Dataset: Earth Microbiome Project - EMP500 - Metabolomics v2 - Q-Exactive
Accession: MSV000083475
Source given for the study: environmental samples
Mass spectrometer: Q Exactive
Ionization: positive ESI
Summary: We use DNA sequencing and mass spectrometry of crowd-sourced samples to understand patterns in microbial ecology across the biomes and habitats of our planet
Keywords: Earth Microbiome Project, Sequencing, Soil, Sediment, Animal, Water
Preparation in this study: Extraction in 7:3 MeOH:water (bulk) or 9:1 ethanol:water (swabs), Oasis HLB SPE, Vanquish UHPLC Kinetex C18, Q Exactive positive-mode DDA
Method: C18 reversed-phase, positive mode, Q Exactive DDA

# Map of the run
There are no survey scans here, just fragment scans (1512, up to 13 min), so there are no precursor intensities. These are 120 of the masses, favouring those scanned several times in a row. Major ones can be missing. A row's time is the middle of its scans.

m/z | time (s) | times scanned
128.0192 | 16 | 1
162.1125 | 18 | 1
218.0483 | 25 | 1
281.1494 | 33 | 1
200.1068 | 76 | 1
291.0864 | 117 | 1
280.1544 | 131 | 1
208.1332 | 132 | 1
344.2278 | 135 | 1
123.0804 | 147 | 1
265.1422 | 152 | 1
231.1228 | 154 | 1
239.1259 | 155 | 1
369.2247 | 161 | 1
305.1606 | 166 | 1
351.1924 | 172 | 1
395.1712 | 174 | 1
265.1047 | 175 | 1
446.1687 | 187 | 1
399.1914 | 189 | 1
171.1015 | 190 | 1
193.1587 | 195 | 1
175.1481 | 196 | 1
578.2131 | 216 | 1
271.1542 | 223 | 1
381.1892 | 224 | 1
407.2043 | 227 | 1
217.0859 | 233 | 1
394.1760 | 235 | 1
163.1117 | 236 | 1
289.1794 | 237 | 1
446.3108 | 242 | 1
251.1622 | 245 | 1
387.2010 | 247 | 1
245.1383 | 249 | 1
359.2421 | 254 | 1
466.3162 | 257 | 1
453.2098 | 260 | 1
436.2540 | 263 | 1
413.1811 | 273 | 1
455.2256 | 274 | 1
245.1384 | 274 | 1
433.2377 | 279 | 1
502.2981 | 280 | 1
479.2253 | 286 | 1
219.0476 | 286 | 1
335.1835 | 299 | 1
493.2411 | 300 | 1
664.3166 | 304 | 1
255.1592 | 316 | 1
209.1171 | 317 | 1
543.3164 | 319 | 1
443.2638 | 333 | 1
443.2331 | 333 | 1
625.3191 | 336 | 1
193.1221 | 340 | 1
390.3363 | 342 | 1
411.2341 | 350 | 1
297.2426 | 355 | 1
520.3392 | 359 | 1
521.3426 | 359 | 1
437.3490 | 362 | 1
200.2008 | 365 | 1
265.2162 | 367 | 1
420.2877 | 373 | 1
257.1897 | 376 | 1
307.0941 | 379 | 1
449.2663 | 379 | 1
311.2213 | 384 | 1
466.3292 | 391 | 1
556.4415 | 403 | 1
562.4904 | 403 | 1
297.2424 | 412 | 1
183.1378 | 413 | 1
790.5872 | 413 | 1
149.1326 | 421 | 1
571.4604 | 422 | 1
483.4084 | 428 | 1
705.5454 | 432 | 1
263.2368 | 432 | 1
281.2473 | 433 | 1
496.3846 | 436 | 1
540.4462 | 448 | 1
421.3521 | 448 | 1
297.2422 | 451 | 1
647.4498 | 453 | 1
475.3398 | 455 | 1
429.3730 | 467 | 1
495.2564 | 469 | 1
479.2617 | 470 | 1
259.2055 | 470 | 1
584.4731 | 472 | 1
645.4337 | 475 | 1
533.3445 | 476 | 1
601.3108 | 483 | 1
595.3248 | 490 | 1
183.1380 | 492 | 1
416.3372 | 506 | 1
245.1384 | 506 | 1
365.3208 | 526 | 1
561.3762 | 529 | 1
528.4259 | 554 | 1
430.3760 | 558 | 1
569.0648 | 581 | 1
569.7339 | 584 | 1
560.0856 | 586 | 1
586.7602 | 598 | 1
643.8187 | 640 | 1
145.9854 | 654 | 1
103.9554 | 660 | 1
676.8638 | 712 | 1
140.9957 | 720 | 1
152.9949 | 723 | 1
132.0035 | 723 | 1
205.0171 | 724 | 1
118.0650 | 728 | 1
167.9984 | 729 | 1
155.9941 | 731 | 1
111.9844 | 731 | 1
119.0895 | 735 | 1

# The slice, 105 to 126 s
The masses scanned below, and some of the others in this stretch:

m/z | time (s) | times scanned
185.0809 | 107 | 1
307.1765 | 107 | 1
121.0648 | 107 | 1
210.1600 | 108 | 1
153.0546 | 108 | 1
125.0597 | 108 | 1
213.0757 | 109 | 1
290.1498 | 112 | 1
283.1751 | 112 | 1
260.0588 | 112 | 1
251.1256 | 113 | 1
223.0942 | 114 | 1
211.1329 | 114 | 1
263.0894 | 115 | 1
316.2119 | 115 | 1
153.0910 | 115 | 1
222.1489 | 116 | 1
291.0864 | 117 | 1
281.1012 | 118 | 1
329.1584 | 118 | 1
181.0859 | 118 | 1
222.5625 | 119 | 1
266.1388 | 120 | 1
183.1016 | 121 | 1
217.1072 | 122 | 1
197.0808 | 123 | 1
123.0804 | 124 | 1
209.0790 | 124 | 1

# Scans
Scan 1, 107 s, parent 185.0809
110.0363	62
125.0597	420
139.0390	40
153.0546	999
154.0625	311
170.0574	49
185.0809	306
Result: Putatively 3,4,5-Trimethoxyphenol (C9H12O4, [M+H]+): COc1cc(O)cc(OC)c1OC. Class: Benzenoids > Phenols.
Annotated peaks: 125.0597 C7H9O2+; 139.0390 C7H7O3+; 153.0546 C8H9O3+; 154.0625 C8H10O3+•; 185.0809 C9H13O4+ (precursor)

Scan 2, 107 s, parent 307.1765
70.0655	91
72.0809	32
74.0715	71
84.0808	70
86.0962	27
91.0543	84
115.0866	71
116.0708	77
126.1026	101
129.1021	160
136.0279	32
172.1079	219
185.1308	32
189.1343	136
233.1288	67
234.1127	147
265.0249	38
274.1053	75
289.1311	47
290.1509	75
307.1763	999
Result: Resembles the [M+H]+ spectrum of a known compound (NC(=NCCCC(N)C(=O)O)NC(=O)Cc1ccccc1, m/z 293.1608); the precursor differs by +CH2. (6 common, 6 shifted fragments) That gives C15H22N4O3 ([M+H]+). The formula is firmer than the structure.
Annotated peaks: 70.0655 C4H8N+; 72.0809 C4H10N+; 84.0808 C5H10N+; 86.0962 C5H12N+; 91.0543 C7H7+; 115.0866 C5H11N2O+; 116.0708 C5H10NO2+; 126.1026 C6H12N3+; 129.1021 C6H13N2O+; 172.1079 C7H14N3O2+; 189.1343 C7H17N4O2+; 233.1288 C13H17N2O2+; 234.1127 C13H16NO3+; 307.1763 C15H23N4O3+ (precursor)

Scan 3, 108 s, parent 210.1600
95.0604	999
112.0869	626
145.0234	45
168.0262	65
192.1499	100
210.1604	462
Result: Ion C11H20N3O+, likely [M+H]+ of C11H19N3O; structure open. Estimated probability 0.99. Class: Fatty Acyls.
Annotated peaks: 95.0604 C5H7N2+; 112.0869 C5H10N3+; 192.1499 C11H18N3+; 210.1604 C11H20N3O+ (precursor)

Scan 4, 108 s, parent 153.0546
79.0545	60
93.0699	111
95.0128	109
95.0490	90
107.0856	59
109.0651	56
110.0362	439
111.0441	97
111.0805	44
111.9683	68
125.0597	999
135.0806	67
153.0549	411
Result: Ion formula C8H9O3+; adduct and structure open. Possibly formed in the source. Estimated probability 1.00.
Annotated peaks: 79.0545 C6H7+; 95.0128 C5H3O2+; 95.0490 C6H7O+; 109.0651 C7H9O+; 110.0362 C6H6O2+•; 111.0441 C6H7O2+; 125.0597 C7H9O2+; 153.0549 C8H9O3+ (precursor)

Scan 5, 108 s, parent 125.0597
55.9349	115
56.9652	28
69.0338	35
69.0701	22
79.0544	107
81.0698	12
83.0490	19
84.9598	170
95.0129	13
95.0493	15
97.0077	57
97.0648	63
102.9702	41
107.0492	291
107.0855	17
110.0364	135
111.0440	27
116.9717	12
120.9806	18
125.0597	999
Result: Ion formula C7H9O2+; adduct and structure open. Estimated probability 1.00. Class: Phenols.
Possible structures for C7H8O2 [M+H]+ (probability): Guaiacol, COc1ccccc1O: 17%; 4-Methylcatechol, Cc1ccc(O)c(O)c1: 5%; Methylhydroquinone, Cc1cc(O)ccc1O: 4%; 4-Methoxyphenol, COc1ccc(O)cc1: 4%; 3-methylcatechol, Cc1cccc(O)c1O: 3%; something else: 67%
Annotated peaks: 69.0338 C4H5O+; 69.0701 C5H9+; 79.0544 C6H7+; 81.0698 C6H9+; 83.0490 C5H7O+; 95.0129 C5H3O2+; 95.0493 C6H7O+; 97.0648 C6H9O+; 107.0492 C7H7O+; 110.0364 C6H6O2+•; 111.0440 C6H7O2+; 125.0597 C7H9O2+ (precursor)

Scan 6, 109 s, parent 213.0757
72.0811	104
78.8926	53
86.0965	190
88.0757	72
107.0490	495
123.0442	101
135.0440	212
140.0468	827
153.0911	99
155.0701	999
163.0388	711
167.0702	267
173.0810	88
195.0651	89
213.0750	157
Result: Ion C10H13O5+; neutral C10H12O5, RDBE 5; structure open.
Annotated peaks: 107.0490 C7H7O+; 123.0442 C7H7O2+; 135.0440 C8H7O2+; 140.0468 C7H8O3+•; 155.0701 C8H11O3+; 163.0388 C9H7O3+; 167.0702 C9H11O3+; 195.0651 C10H11O4+; 213.0750 C10H13O5+ (precursor)

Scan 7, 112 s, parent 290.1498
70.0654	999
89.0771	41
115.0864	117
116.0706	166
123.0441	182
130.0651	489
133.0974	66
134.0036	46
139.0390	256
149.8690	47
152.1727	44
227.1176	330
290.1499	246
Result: Comes out with scan 2, and together they fit one molecule, C15H22N4O3, as [M+H]+ there and [M+H-NH3]+ here. That would make the ion C15H20N3O3+.
Annotated peaks: 70.0654 C4H8N+; 115.0864 C5H11N2O+; 116.0706 C5H10NO2+; 123.0441 C7H7O2+; 130.0651 C9H8N+; 133.0974 C5H13N2O2+; 139.0390 C7H7O3+; 227.1176 C14H15N2O+; 290.1499 C15H20N3O3+ (precursor)

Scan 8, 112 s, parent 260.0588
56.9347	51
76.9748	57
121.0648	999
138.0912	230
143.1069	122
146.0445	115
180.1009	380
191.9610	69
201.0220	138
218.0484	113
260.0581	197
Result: Likely [4-(2-acetamidoethyl)phenyl] hydrogen sulfate, CC(=O)NCCc1ccc(OS(=O)(=O)O)cc1 (C10H13NO5S, [M+H]+). Estimated probability 0.73. Class: Organic sulfuric acids and derivatives.
Possible structures for C10H13NO5S [M+H]+ (probability): [4-(2-acetamidoethyl)phenyl] hydrogen sulfate, CC(=O)NCCc1ccc(OS(=O)(=O)O)cc1: 73%; something else: 27%
Annotated peaks: 121.0648 C8H9O+; 138.0912 C8H12NO+; 146.0445 C5H8NO4+; 180.1009 C10H14NO2+; 201.0220 C8H9O4S+; 218.0484 C8H12NO4S+; 260.0581 C10H14NO5S+ (precursor)

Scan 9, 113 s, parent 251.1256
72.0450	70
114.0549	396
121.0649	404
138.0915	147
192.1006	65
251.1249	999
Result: By mass alone: 114.0549 C5H8NO2+. No confident formula. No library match.

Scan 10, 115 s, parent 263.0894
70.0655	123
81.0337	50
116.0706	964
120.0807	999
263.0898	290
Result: By mass alone: 120.0807 C8H10N+, 116.0706 C5H10NO2+, 70.0655 C4H8N+. Commonly read as 120.0807 (phenylalanine immonium), though other structures fit. No confident formula. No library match.

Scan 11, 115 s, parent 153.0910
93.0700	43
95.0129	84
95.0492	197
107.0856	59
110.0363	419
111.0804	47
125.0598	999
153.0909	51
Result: Ion formula C9H13O2+; adduct and structure open. Estimated probability 1.00.
Annotated peaks: 93.0700 C7H9+; 95.0129 C5H3O2+; 95.0492 C6H7O+; 107.0856 C8H11+; 110.0363 C6H6O2+•; 111.0804 C7H11O+; 125.0598 C7H9O2+; 153.0909 C9H13O2+ (precursor)

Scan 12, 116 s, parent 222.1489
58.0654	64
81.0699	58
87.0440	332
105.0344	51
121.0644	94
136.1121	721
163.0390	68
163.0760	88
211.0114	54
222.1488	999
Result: Ion formula C13H20NO2+; adduct and structure open. Estimated probability 0.99.
Annotated peaks: 58.0654 C3H8N+; 81.0699 C6H9+; 87.0440 C4H7O2+; 105.0344 C7H5O+; 121.0644 C8H9O+; 136.1121 C9H14N+; 163.0760 C10H11O2+; 222.1488 C13H20NO2+ (precursor)

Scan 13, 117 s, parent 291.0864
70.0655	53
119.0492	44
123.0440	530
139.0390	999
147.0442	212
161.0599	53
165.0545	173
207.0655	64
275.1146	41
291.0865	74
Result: [M+H]+ of epicatechin (C15H14O6); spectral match. c1cc(C2Oc3cc(O)cc(O)c3CC2O)cc(O)c1O Ambiguous: 3`,4,4`,5,7-Pentahydroxyflavan (Oc1cc(O)c2c(c1)OC(c1ccc(O)c(O)c1)CC2O) fits too. Compound class: Phenylpropanoids and polyketides > Flavonoids.
Annotated peaks: 119.0492 C8H7O+; 123.0440 C7H7O2+; 139.0390 C7H7O3+; 147.0442 C9H7O2+; 161.0599 C10H9O2+; 165.0545 C9H9O3+; 207.0655 C11H11O4+; 291.0865 C15H15O6+ (precursor)

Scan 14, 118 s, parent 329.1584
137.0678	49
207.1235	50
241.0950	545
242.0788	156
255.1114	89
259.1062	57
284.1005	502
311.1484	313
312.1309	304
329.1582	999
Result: Ion C15H22N4NaO3+, likely [M+Na]+ of C15H22N4O3; structure open. Estimated probability 0.98. Class: Carboxylic acids and derivatives.
Annotated peaks: 207.1235 C10H15N4O+; 241.0950 C12H14N2NaO2+; 242.0788 C12H13NNaO3+; 259.1062 C12H16N2NaO3+; 284.1005 C13H15N3NaO3+; 311.1484 C15H20N4NaO2+; 312.1309 C15H19N3NaO3+; 329.1582 C15H22N4NaO3+ (precursor)

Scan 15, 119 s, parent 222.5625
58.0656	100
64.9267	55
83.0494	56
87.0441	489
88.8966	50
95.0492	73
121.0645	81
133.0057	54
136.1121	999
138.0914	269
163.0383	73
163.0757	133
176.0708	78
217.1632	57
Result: No confident formula. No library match.

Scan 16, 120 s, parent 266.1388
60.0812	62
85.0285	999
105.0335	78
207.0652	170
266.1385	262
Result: C14H20NO4, seen as [M]+. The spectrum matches Benzoyl-carnitine, C[N+](C)(C)CC(CC(=O)O)OC(=O)c1ccccc1 (MSI level 2). Belongs to Benzenoids > Benzene and substituted derivatives.
Annotated peaks: 60.0812 C3H10N+ protonated trimethylamine; 85.0285 C4H5O2+ acylcarnitine marker; 105.0335 C7H5O+ benzoyl; 207.0652 C11H11O4+; 266.1385 C14H20NO4+ (precursor)

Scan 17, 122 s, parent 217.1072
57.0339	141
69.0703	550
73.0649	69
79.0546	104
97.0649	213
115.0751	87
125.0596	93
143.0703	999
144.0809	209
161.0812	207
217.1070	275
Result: Ion C10H17O5+, likely [M+H]+ of C10H16O5; structure open. Estimated probability 0.76.
Annotated peaks: 57.0339 C3H5O+; 69.0703 C5H9+; 73.0649 C4H9O+; 79.0546 C6H7+; 97.0649 C6H9O+; 115.0751 C6H11O2+; 125.0596 C7H9O2+; 143.0703 C7H11O3+; 161.0812 C7H13O4+; 217.1070 C10H17O5+ (precursor)

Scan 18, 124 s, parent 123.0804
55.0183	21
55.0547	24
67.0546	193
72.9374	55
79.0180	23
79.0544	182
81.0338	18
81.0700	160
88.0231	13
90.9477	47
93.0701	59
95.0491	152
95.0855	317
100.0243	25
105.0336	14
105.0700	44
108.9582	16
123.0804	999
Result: Ion formula C8H11O+; adduct and structure open. Estimated probability 1.00.
Annotated peaks: 55.0183 C3H3O+; 55.0547 C4H7+; 67.0546 C5H7+; 79.0180 C5H3O+; 79.0544 C6H7+; 81.0338 C5H5O+; 81.0700 C6H9+; 93.0701 C7H9+; 95.0491 C6H7O+; 95.0855 C7H11+; 105.0700 C8H9+; 123.0804 C8H11O+ (precursor)

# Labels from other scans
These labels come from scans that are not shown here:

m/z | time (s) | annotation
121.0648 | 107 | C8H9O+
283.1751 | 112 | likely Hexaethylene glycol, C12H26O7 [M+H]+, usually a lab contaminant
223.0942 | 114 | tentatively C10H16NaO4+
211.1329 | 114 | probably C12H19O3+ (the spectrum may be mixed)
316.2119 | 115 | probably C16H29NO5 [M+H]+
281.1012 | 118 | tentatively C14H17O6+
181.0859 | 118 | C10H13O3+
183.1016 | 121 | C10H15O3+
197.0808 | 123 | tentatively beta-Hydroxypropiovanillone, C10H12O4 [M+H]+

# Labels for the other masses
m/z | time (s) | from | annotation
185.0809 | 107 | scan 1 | putatively 3,4,5-Trimethoxyphenol, C9H12O4 [M+H]+
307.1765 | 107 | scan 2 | probably C15H22N4O3 [M+H]+
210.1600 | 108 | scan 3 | probably C11H19N3O [M+H]+
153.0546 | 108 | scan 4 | C8H9O3+
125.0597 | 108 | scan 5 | C7H9O2+
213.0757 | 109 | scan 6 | C10H13O5+
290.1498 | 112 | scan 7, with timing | probably [M+H-NH3]+ of the molecule that gives 307.1765 (C15H22N4O3)
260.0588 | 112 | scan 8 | likely [4-(2-acetamidoethyl)phenyl] hydrogen sulfate, C10H13NO5S [M+H]+
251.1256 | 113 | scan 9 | unknown
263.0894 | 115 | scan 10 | unknown
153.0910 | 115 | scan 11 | C9H13O2+
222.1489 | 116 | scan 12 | C13H20NO2+
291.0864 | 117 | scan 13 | putatively epicatechin or an isomer, C15H14O6 [M+H]+
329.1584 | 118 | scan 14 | probably C15H22N4O3 [M+Na]+
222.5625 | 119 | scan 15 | unknown
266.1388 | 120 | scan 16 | putatively Benzoyl-carnitine, C14H20NO4 [M]+
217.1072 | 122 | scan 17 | probably C10H16O5 [M+H]+
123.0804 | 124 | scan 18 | C8H11O+
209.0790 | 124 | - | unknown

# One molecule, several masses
- At 107 s, 2 masses probably come from one molecule, C15H22N4O3: 307.1765 [M+H]+ and 290.1498 [M+H-NH3]+.